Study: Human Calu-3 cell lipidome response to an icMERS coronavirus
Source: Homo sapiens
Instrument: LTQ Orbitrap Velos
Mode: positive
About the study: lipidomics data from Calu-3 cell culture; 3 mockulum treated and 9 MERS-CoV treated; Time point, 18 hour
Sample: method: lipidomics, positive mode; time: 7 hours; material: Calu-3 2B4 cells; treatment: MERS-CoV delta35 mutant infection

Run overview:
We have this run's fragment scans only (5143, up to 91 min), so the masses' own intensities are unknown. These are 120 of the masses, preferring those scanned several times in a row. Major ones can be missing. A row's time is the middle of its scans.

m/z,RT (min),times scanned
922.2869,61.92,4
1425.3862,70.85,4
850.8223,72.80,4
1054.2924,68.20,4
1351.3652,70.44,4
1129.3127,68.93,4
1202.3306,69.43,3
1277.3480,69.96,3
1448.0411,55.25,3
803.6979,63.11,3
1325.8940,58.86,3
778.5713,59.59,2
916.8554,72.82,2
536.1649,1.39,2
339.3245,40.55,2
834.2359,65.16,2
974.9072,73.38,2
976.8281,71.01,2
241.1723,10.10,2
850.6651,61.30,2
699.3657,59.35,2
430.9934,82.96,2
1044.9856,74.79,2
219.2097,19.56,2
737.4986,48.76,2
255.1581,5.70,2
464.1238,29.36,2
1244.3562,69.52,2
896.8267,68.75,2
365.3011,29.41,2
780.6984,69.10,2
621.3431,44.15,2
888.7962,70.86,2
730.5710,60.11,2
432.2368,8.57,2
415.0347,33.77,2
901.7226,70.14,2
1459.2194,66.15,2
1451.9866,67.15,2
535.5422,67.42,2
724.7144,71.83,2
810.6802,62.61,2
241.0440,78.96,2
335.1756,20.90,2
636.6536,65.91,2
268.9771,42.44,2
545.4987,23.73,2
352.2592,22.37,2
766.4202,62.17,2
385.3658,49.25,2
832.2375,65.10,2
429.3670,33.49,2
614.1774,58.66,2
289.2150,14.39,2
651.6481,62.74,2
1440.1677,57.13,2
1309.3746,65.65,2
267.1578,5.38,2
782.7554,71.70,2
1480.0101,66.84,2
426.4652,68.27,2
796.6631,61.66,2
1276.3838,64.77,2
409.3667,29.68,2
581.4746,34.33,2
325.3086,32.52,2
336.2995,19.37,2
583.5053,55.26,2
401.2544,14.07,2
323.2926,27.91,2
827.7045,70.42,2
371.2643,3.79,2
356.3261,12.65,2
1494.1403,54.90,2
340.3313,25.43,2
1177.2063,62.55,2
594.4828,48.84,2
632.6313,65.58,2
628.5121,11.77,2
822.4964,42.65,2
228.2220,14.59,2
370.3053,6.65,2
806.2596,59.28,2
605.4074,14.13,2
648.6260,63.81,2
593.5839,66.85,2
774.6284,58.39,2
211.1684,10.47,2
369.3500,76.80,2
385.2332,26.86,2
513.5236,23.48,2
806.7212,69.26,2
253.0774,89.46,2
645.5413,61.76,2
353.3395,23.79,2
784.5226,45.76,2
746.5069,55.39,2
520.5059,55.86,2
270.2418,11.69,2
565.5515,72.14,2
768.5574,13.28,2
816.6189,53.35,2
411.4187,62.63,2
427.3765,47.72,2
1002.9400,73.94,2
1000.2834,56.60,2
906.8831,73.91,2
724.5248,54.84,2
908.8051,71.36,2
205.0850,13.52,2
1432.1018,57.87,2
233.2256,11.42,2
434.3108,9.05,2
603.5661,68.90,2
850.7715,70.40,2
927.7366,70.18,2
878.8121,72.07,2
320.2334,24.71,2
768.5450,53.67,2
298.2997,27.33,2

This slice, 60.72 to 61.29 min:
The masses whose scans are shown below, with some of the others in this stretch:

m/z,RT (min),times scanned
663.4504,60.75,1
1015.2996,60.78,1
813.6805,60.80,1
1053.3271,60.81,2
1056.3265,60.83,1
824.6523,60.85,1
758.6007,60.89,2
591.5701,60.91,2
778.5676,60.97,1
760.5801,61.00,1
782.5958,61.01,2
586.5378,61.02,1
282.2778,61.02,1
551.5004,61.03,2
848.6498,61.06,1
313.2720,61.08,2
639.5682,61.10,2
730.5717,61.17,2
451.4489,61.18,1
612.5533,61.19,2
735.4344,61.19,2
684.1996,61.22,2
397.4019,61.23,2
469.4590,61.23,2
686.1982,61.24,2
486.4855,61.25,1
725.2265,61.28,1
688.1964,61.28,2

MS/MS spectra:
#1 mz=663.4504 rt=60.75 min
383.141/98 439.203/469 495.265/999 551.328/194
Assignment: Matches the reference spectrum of Tris(2,4-di-tert-butylphenyl)phosphate. Formula C42H63O4P, ion [M+H]+, structure CC(C)(C)c1ccc(OP(=O)(Oc2ccc(C(C)(C)C)cc2C(C)(C)C)Oc2ccc(C(C)(C)C)cc2C(C)(C)C)c(C(C)(C)C)c1. No standard was run, so an isomer is possible.
Peak formulas, by exact mass: 383.141 C22H24O4P+; 439.203 C26H32O4P+; 495.265 C30H40O4P+; 551.328 C34H48O4P+

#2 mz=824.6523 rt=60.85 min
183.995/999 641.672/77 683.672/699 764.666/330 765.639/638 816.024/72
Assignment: Ion formula probably C48H91NO7P+. This scan alone may not settle the call. Confidence 0.51.
Peak formulas, by exact mass: 683.672 C47H87O2+; 765.639 C46H88NO5P+•

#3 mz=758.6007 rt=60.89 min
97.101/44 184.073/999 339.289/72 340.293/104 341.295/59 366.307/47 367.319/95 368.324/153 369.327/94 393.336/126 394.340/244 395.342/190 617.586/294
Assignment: Ion formula probably C43H85NO7P+. Confidence 0.81. Likely class: Glycerophospholipids.
Peak formulas, by exact mass: 97.101 C7H13+; 184.073 C5H15NO4P+; 339.289 C21H39O3+; 367.319 C23H43O3+; 393.336 C25H45O3+; 617.586 C41H77O3+

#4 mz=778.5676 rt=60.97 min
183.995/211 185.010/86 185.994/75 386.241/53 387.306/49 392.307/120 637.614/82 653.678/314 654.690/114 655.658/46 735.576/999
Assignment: Ion formula probably C43H82NNaO7P+. This scan alone may not settle the call. Some main peaks are unassigned, so the spectrum may be mixed.

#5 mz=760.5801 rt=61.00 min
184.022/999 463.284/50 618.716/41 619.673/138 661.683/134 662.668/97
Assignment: Ion formula probably C42H83NO8P+. This scan alone may not settle the call.

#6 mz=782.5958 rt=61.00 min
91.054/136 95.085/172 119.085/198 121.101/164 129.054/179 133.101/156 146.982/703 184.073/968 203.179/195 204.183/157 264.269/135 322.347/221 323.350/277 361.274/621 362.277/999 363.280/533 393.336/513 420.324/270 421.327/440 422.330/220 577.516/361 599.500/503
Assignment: Fragments with one fitting formula: 133.101 C10H13+, 129.054 C6H9O3+, 121.101 C9H13+, 119.085 C9H11+, 95.085 C7H11+, 91.054 C7H7+. No confident formula. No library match.

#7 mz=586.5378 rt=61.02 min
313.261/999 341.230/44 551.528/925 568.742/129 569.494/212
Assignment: The ion is C35H72NO5+. This scan alone may not settle the call. Confidence 0.97.

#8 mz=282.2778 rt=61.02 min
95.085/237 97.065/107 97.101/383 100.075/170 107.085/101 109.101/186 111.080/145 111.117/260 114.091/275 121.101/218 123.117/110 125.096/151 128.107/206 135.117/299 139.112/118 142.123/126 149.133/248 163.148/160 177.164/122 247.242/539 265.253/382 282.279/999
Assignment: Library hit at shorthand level: FA 18:1 amide | C18H35NO | [M+H]+. Double-bond position and branching are not determined.
Peak formulas, by exact mass: 95.085 C7H11+; 97.065 C6H9O+; 97.101 C7H13+; 100.075 C5H10NO+; 107.085 C8H11+; 109.101 C8H13+; 111.080 C7H11O+; 111.117 C8H15+; 114.091 C6H12NO+; 121.101 C9H13+; 123.117 C9H15+; 125.096 C8H13O+; 128.107 C7H14NO+; 135.117 C10H15+; 139.112 C9H15O+; 142.123 C8H16NO+; 149.133 C11H17+; 247.242 C18H31+; 265.253 C18H33O+; 282.279 C18H36NO+ precursor

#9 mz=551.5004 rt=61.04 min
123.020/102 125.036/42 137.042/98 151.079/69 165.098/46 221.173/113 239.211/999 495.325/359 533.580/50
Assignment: Ion formula probably C35H67O4+. This scan alone may not settle the call.

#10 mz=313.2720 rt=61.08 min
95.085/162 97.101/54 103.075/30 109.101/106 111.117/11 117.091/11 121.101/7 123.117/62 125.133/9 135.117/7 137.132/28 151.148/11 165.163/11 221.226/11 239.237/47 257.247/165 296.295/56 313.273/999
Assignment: Likely the lipid MG 16:0 (C19H38O4, [M+H-H2O]+). Confidence 0.73.
Peak formulas, by exact mass: 95.085 C7H11+; 97.101 C7H13+; 103.075 C5H11O2+; 109.101 C8H13+; 111.117 C8H15+; 117.091 C6H13O2+; 121.101 C9H13+; 123.117 C9H15+; 125.133 C9H17+; 135.117 C10H15+; 137.132 C10H17+; 151.148 C11H19+; 165.163 C12H21+; 221.226 C16H29+; 239.237 C16H31O+; 257.247 C16H33O2+; 313.273 C19H37O3+ precursor

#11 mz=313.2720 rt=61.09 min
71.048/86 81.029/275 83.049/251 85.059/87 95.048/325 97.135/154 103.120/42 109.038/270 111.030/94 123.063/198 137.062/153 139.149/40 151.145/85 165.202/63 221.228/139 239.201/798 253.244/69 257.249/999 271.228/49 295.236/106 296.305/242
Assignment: Ion formula probably C19H37O3+.

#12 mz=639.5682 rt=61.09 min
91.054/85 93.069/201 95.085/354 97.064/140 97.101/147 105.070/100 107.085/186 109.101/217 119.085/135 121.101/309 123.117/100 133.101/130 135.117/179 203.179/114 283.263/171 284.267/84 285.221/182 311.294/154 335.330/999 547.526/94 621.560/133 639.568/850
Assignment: Formula C43H74O3 ([M+H]+), rings plus double bonds: 7. No structure assigned.
Peak formulas, by exact mass: 91.054 C7H7+; 93.069 C7H9+; 95.085 C7H11+; 97.064 C6H9O+; 97.101 C7H13+; 105.070 C8H9+; 107.085 C8H11+; 109.101 C8H13+; 119.085 C9H11+; 121.101 C9H13+; 123.117 C9H15+; 133.101 C10H13+; 135.117 C10H15+; 203.179 C15H23+; 283.263 C18H35O2+; 285.221 C20H29O+; 311.294 C20H39O2+; 335.330 C23H43O+; 547.526 C40H67+; 621.560 C43H73O2+; 639.568 C43H75O3+ precursor

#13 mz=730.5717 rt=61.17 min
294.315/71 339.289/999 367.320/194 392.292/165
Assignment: The ion is C41H81NO7P+. Confidence 0.99. Likely class: Glycerophospholipids.
Peak formulas, by exact mass: 294.315 C20H40N+; 339.289 C21H39O3+; 367.320 C23H43O3+; 392.292 C20H43NO4P+

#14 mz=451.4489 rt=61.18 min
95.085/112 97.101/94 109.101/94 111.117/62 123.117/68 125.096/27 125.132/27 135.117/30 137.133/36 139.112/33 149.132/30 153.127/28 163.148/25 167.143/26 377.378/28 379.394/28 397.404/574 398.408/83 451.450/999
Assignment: Ion formula probably C30H59O2+. Another ion of the same compound would help confirm this. Confidence 0.57.
Peak formulas, by exact mass: 95.085 C7H11+; 97.101 C7H13+; 109.101 C8H13+; 111.117 C8H15+; 123.117 C9H15+; 125.096 C8H13O+; 125.132 C9H17+; 135.117 C10H15+; 137.133 C10H17+; 139.112 C9H15O+; 149.132 C11H17+; 153.127 C10H17O+; 163.148 C12H19+; 167.143 C11H19O+; 377.378 C26H49O+; 379.394 C26H51O+; 397.404 C26H53O2+; 451.450 C30H59O2+ precursor

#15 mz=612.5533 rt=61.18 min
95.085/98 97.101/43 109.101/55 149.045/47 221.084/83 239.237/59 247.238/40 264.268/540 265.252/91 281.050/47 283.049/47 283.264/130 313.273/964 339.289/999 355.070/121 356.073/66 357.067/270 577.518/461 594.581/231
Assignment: The ion is C37H74NO5+. Confidence 1.00.
Peak formulas, by exact mass: 95.085 C7H11+; 97.101 C7H13+; 109.101 C8H13+; 239.237 C16H31O+; 264.268 C18H34N+; 265.252 C18H33O+; 283.264 C18H35O2+; 313.273 C19H37O3+; 339.289 C21H39O3+; 577.518 C37H69O4+

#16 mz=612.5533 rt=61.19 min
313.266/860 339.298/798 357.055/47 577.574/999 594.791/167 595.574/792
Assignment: The ion is C37H74NO5+. This scan alone may not settle the call. Some main peaks are unassigned, so the spectrum may be mixed.

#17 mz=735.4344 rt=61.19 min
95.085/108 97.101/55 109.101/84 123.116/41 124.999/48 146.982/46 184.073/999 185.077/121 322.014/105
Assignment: Fragments with one fitting formula: 109.101 C8H13+, 97.101 C7H13+, 95.085 C7H11+. No confident formula. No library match.

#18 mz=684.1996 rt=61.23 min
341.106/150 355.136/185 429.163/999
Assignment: Reads as siloxane background ion. This scan alone may not settle the call. Confidence 0.93.

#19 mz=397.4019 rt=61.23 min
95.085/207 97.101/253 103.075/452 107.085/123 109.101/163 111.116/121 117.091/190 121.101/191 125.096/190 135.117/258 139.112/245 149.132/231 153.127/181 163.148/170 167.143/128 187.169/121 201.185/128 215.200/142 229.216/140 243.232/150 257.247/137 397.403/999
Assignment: Ion formula probably C26H53O2+. Confidence 0.85.
Peak formulas, by exact mass: 95.085 C7H11+; 97.101 C7H13+; 103.075 C5H11O2+; 107.085 C8H11+; 109.101 C8H13+; 111.116 C8H15+; 117.091 C6H13O2+; 121.101 C9H13+; 125.096 C8H13O+; 135.117 C10H15+; 139.112 C9H15O+; 149.132 C11H17+; 153.127 C10H17O+; 163.148 C12H19+; 167.143 C11H19O+; 187.169 C11H23O2+; 201.185 C12H25O2+; 215.200 C13H27O2+; 229.216 C14H29O2+; 243.232 C15H31O2+; 257.247 C16H33O2+; 397.403 C26H53O2+ precursor

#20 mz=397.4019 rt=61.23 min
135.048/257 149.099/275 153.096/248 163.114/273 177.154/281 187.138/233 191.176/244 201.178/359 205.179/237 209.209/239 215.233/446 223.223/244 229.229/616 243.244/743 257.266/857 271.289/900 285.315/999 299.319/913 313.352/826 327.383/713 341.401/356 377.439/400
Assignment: Ion formula probably C26H53O2+. Some main peaks are unassigned, so the spectrum may be mixed.

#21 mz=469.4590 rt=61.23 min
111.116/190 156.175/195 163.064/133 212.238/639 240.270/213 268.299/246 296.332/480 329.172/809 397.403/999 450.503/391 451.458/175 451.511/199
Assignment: Ion formula probably C30H61O3+. This scan alone may not settle the call.

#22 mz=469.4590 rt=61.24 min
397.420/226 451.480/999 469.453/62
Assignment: Ion formula probably C30H61O3+. This scan alone may not settle the call. Some main peaks are unassigned, so the spectrum may be mixed.

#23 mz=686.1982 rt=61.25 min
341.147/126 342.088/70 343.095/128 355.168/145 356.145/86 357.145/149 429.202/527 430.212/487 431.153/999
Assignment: Reads as siloxane background ion. This scan alone may not settle the call. Confidence 0.93.

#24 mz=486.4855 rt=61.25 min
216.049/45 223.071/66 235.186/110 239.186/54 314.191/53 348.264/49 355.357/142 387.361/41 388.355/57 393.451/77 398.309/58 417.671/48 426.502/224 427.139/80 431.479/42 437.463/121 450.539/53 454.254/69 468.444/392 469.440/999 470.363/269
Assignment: Ion formula probably C30H64NO3+. This scan alone may not settle the call.

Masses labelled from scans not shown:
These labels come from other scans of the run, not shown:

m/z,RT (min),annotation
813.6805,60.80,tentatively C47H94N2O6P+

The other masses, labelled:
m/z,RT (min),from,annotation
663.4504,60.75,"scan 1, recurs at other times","putatively Tris(2,4-di-tert-butylphenyl)phosphate, C42H63O4P [M+H]+, usually a lab contaminant (perhaps background, or a peak's tail)"
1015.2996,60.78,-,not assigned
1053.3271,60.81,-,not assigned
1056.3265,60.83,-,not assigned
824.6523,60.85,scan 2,tentatively C48H91NO7P+
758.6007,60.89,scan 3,tentatively C43H85NO7P+
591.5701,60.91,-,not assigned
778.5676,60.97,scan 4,tentatively C43H82NNaO7P+ (the spectrum may be mixed)
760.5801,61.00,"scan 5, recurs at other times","tentatively C42H83NO8P+ (perhaps background, or a peak's tail)"
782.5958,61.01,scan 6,not assigned
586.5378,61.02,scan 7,probably C35H72NO5+
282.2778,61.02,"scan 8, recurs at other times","putatively FA 18:1 amide, C18H35NO [M+H]+, usually a lab contaminant (perhaps background, or a peak's tail)"
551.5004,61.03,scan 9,tentatively C35H67O4+
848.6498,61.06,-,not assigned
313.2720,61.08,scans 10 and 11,"likely MG 16:0, C19H38O4 [M+H-H2O]+"
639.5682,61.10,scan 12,probably C43H74O3 [M+H]+
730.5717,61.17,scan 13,C41H81NO7P+
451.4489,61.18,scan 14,tentatively C30H59O2+
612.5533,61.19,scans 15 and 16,C37H74NO5+
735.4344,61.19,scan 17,not assigned
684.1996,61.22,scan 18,probably a siloxane background ion
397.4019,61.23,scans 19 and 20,tentatively C26H53O2+
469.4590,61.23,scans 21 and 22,tentatively C30H61O3+
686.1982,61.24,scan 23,probably a siloxane background ion
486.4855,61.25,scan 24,tentatively C30H64NO3+
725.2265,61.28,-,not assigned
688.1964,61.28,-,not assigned